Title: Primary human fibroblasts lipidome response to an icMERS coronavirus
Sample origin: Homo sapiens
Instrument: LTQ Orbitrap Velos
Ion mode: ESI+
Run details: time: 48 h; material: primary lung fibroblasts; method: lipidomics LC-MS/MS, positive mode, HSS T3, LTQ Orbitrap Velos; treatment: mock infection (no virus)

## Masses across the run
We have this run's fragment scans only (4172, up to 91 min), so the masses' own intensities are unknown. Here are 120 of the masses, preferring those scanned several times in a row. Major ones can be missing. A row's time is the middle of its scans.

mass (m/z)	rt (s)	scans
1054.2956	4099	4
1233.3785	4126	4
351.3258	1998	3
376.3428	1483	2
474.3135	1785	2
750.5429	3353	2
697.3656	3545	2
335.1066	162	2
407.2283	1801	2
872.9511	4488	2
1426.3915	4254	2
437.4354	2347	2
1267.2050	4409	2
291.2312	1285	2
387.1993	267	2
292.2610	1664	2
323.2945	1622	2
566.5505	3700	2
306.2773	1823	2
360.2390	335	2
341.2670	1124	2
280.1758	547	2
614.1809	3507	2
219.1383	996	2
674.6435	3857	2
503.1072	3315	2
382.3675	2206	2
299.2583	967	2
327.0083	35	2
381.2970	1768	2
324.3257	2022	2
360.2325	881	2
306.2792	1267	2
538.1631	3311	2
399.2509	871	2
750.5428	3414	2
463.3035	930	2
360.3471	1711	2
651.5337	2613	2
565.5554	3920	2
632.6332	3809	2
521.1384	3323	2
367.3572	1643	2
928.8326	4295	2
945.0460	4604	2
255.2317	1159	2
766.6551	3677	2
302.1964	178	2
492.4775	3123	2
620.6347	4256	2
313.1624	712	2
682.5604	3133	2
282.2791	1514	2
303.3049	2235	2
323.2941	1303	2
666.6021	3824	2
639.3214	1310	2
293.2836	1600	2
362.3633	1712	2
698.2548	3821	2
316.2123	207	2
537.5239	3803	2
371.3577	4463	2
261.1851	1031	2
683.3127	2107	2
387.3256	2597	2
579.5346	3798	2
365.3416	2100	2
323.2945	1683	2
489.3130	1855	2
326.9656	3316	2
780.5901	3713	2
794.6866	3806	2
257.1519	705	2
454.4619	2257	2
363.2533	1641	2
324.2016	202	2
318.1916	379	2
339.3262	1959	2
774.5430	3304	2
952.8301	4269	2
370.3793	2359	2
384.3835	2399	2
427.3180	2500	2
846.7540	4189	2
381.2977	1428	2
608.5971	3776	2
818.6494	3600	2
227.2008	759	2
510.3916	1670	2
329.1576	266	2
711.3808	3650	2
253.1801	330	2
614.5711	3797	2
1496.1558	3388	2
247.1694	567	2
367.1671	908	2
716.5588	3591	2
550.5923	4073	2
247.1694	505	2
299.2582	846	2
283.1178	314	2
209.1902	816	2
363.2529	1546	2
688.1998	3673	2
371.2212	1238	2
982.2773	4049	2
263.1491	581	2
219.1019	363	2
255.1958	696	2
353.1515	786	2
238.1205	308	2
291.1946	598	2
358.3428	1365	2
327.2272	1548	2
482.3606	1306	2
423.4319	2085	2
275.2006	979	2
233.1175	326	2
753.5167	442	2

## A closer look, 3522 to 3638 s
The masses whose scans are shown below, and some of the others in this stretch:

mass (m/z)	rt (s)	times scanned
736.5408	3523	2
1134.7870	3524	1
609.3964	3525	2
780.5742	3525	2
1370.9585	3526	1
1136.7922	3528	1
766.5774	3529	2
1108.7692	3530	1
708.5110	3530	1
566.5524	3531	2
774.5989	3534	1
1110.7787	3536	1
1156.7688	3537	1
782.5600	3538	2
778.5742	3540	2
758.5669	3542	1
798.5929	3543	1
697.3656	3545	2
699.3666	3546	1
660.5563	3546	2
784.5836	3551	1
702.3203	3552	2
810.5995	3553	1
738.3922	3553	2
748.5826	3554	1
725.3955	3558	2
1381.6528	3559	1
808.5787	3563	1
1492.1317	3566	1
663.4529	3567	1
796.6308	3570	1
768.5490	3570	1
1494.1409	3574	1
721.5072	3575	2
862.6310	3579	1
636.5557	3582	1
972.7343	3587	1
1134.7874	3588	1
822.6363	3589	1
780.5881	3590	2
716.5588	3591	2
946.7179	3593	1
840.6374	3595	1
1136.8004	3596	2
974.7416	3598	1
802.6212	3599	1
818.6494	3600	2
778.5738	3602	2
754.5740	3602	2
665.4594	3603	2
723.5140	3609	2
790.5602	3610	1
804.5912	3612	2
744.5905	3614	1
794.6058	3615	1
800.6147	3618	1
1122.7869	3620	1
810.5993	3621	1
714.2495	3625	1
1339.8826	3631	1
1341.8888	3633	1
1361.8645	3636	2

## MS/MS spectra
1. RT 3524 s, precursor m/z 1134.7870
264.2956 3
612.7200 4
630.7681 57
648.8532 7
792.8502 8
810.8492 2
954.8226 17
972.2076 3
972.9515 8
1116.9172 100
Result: Ion formula probably C60H112NO18+. A better scan would help confirm this. Some main peaks are unassigned, so the spectrum may be mixed.

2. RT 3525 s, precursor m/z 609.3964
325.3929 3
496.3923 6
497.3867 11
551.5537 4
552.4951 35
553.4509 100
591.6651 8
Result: Ion formula probably C38H56O4P+. The selected precursor is its M+2 isotope peak.

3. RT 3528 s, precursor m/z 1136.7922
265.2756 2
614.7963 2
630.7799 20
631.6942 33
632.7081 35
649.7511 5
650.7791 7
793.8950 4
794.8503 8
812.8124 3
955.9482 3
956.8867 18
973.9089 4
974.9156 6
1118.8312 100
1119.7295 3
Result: Ion formula probably C60H112NO18+. The selected precursor is its M+2 isotope peak.

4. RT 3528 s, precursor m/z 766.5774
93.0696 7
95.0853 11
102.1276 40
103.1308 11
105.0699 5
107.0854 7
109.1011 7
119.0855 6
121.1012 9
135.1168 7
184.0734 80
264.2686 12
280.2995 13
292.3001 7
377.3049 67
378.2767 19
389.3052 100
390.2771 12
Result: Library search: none. Formula: undetermined. Fragments with one fitting formula: 135.1168 C10H15+, 121.1012 C9H13+, 119.0855 C9H11+, 109.1011 C8H13+, 107.0854 C8H11+, 105.0699 C8H9+, 102.1276 C6H16N+, 95.0853 C7H11+, 93.0696 C7H9+.

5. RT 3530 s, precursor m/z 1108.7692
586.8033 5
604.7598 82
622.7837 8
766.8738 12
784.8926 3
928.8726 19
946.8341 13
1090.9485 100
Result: Ion formula probably C58H110NO18+. A better scan would help confirm this. Some main peaks are unassigned, so the spectrum may be mixed.

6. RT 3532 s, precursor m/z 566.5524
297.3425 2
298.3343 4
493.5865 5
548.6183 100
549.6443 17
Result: Likely inorganic or metal-containing ion. Confidence 0.65.

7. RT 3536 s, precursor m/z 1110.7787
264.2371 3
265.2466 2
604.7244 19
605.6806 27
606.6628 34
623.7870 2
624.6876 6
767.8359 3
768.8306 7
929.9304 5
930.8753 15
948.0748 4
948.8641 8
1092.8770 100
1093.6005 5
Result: Ion formula probably C58H110NO18+. The selected precursor is its M+2 isotope peak.

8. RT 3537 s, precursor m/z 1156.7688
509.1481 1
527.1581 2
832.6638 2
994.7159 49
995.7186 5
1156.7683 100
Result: Tentatively iGb3Cer d18:1/24:1, CCCCCCCCC=CCCCCCCCCCCCCCC(=O)NC(COC1OC(CO)C(OC2OC(CO)C(O)C(OC3OC(CO)C(O)C(O)C3O)C2O)C(O)C1O)C(O)C=CCCCCCCCCCCCCC or a related isomer (C60H111NO18, [M+Na]+). Confidence 0.52. Class: Sphingolipids.
Fragment ions:
m/z 832.6638 C48H91NNaO8+
m/z 994.7159 C54H101NNaO13+
m/z 1156.7683 C60H111NNaO18+ precursor

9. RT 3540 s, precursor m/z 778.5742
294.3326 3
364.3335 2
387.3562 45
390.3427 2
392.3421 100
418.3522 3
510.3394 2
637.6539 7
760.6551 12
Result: Ion formula C45H81NO7P+; adduct and structure open. Confidence 0.98. Class: Glycerophospholipids. A better scan would help confirm this.

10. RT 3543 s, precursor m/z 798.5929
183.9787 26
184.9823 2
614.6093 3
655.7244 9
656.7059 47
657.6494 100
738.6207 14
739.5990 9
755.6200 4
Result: Ion formula probably C45H83NO8P+. The selected precursor is its M+2 isotope peak.

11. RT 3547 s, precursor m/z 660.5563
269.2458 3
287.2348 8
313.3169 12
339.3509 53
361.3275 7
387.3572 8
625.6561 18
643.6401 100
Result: Ion formula C41H74NO5+; adduct and structure open. A better scan would help confirm this. Some main peaks are unassigned, so the spectrum may be mixed.

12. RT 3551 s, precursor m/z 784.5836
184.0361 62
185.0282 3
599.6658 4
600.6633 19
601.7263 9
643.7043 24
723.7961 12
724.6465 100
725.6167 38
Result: Ion formula probably C44H83NO8P+. A better scan would help confirm this. Some main peaks are unassigned, so the spectrum may be mixed.

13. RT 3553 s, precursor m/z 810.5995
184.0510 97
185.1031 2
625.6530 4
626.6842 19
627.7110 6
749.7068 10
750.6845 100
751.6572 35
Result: Ion formula probably C46H85NO8P+. Some main peaks are unassigned, so the spectrum may be mixed.

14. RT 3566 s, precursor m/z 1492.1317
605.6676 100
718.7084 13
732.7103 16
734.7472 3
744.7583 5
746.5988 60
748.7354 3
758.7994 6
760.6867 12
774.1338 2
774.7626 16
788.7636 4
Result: Ion formula C82H161N2O16P2+; adduct and structure open. Another ion of the same compound would help confirm this. Some main peaks are unassigned, so the spectrum may be mixed.

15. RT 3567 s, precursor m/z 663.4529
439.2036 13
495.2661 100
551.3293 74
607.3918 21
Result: [M+H]+ of C42H63O4P, probably Tris(2,4-di-tert-butylphenyl)phosphate, CC(C)(C)c1ccc(OP(=O)(Oc2ccc(C(C)(C)C)cc2C(C)(C)C)Oc2ccc(C(C)(C)C)cc2C(C)(C)C)c(C(C)(C)C)c1. Confidence 0.80. Class: Organic phosphoric acids and derivatives.
Fragment ions:
m/z 439.2036 C26H32O4P+
m/z 495.2661 C30H40O4P+
m/z 551.3293 C34H48O4P+
m/z 607.3918 C38H56O4P+
Chance of each structure for C42H63O4P [M+H]+:
Tris(2,4-di-tert-butylphenyl)phosphate, CC(C)(C)c1ccc(OP(=O)(Oc2ccc(C(C)(C)C)cc2C(C)(C)C)Oc2ccc(C(C)(C)C)cc2C(C)(C)C)c(C(C)(C)C)c1 80%
tris(3,5-ditert-butylphenyl) phosphate, CC(C)(C)c1cc(OP(=O)(Oc2cc(C(C)(C)C)cc(C(C)(C)C)c2)Oc2cc(C(C)(C)C)cc(C(C)(C)C)c2)cc(C(C)(C)C)c1 4%
other 16%

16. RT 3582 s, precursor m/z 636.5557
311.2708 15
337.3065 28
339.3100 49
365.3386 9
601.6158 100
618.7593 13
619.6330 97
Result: Likely inorganic or metal-containing ion. Confidence 0.80.

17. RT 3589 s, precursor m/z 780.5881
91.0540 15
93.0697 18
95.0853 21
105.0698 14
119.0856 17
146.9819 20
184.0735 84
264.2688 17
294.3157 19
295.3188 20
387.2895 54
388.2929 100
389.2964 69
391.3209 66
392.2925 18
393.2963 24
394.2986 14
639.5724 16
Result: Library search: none. Formula: undetermined. Fragments with one fitting formula: 119.0856 C9H11+, 105.0698 C8H9+, 95.0853 C7H11+, 93.0697 C7H9+, 91.0540 C7H7+.

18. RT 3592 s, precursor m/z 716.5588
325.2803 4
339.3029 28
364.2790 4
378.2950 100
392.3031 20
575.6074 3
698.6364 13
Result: Ion formula C40H79NO7P+; adduct and structure open. A better scan would help confirm this.

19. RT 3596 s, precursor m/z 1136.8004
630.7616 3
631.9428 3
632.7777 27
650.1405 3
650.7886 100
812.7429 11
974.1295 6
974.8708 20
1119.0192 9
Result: Ion formula probably C60H114NO18+. A better scan would help confirm this.

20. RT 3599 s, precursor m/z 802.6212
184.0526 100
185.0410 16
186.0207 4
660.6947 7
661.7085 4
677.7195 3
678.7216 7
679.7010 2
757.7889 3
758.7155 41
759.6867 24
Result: Ion formula probably C45H87NO8P+. The selected precursor is its M+2 isotope peak. Confidence 0.50.

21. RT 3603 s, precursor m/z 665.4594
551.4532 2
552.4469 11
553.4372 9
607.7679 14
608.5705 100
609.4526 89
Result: Ion formula probably C42H64O4P+. The selected precursor is its M+2 isotope peak.

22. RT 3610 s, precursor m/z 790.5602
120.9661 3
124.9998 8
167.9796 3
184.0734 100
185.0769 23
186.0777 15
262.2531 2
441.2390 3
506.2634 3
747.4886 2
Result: Tentatively the lipid PS 36:1 (C42H80NO10P, [M+H]+). This spectrum alone may not be enough to confirm it. Confidence 0.56.
Fragment ions:
m/z 124.9998 C2H6O4P+
m/z 184.0734 C5H15NO4P+

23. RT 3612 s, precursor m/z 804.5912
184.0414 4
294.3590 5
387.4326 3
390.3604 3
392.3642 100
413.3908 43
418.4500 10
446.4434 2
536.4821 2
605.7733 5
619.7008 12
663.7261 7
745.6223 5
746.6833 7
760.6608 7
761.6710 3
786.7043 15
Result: Ion formula C47H83NO7P+; adduct and structure open. Confidence 0.96. Class: Glycerophospholipids. A better scan would help confirm this.

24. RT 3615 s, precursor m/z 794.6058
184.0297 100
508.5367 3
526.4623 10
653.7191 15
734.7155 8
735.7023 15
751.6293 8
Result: Ion formula probably C46H85NO7P+. A better scan would help confirm this.

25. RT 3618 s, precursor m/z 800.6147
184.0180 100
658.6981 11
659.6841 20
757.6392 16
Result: Ion formula probably C45H87NO8P+. A better scan would help confirm this. Some main peaks are unassigned, so the spectrum may be mixed.

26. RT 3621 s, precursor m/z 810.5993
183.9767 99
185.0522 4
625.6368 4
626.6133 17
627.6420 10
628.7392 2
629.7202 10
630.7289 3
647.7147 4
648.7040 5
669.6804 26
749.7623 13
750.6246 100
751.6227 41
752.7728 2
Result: Ion formula C46H85NO8P+; adduct and structure open. A better scan would help confirm this.

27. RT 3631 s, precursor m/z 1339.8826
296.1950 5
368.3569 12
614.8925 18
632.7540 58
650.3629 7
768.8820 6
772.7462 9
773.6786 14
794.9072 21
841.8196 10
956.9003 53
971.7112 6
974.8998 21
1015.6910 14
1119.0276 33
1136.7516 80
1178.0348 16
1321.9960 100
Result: Ion formula probably C68H127N2O23+. Another ion of the same compound would help confirm this. Some main peaks are unassigned, so the spectrum may be mixed.

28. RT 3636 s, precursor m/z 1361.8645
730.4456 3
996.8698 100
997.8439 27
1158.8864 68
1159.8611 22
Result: Tentatively CCCCCCCCCCCCCC=CC(O)C(COC1OC(CO)C(OC2OC(CO)C(OC3OC(CO)C(O)C(O)C3NC(C)=O)C(OC3OC(CO)C(O)C(O)C3O)C2O)C(O)C1O)NC(=O)CCCCCCCCCCCCCCCCCCCCCCC or a related isomer (C68H126N2O23, [M+Na]+). A better scan would help confirm this. Confidence 0.51.

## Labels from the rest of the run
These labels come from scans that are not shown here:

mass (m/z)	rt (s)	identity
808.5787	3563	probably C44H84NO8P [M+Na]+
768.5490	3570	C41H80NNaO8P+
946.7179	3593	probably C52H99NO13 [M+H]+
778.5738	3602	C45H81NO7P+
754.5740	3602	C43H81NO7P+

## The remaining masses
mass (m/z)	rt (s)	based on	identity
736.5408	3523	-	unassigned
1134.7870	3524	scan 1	tentatively C60H112NO18+ (the spectrum may be mixed)
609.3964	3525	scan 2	perhaps an isotope peak of C38H56O4P+
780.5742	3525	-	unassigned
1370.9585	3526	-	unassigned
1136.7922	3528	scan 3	perhaps an isotope peak of C60H112NO18+
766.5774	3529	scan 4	unassigned
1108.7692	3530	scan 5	tentatively C58H110NO18+ (the spectrum may be mixed)
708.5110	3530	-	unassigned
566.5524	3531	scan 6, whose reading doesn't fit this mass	unassigned
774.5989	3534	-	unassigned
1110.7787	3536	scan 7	perhaps an isotope peak of C58H110NO18+
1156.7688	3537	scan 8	tentatively iGb3Cer d18:1/24:1 or an isomer, C60H111NO18 [M+Na]+
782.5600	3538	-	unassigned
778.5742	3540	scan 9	probably C45H81NO7P+
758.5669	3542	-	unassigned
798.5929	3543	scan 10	perhaps an isotope peak of C45H83NO8P+
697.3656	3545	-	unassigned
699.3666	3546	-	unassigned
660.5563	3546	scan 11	probably C41H74NO5+ (the spectrum may be mixed)
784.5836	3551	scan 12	tentatively C44H83NO8P+ (the spectrum may be mixed)
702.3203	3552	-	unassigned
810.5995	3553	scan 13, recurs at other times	tentatively C46H85NO8P+ (the spectrum may be mixed) (perhaps background, or a peak's tail)
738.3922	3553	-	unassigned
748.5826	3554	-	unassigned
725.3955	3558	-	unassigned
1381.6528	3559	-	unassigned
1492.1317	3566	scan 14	probably C82H161N2O16P2+ (the spectrum may be mixed)
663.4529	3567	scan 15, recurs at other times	likely Tris(2,4-di-tert-butylphenyl)phosphate, C42H63O4P [M+H]+, usually a lab contaminant (perhaps background, or a peak's tail)
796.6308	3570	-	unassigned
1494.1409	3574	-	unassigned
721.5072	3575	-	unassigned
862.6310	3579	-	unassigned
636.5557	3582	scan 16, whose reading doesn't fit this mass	unassigned
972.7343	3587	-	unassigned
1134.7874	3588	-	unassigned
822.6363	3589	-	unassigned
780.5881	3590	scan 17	unassigned
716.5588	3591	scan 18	probably C40H79NO7P+
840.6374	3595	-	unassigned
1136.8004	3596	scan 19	tentatively C60H114NO18+
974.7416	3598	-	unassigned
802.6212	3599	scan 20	perhaps an isotope peak of C45H87NO8P+
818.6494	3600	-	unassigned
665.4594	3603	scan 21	perhaps an isotope peak of C42H64O4P+
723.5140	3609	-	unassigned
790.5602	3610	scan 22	tentatively PS 36:1, C42H80NO10P [M+H]+
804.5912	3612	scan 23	probably C47H83NO7P+
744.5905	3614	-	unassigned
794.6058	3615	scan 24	tentatively C46H85NO7P+
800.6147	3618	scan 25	tentatively C45H87NO8P+ (the spectrum may be mixed)
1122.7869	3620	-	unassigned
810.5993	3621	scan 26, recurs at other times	probably C46H85NO8P+ (perhaps background, or a peak's tail)
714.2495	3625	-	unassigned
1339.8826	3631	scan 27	tentatively C68H127N2O23+ (the spectrum may be mixed)
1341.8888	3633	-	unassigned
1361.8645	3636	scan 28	tentatively CCCCCCCCCCCCCC=CC(O)C(COC1OC(CO)C(OC2OC(CO)C(OC3OC(CO)C(O)C(O)C3NC(C)=O)C(OC3OC(CO)C(O)C(O)C3O)C2O)C(O)C1O)NC(=O)CCCCCCCCCCCCCCCCCCCCCCC or an isomer, C68H126N2O23 [M+Na]+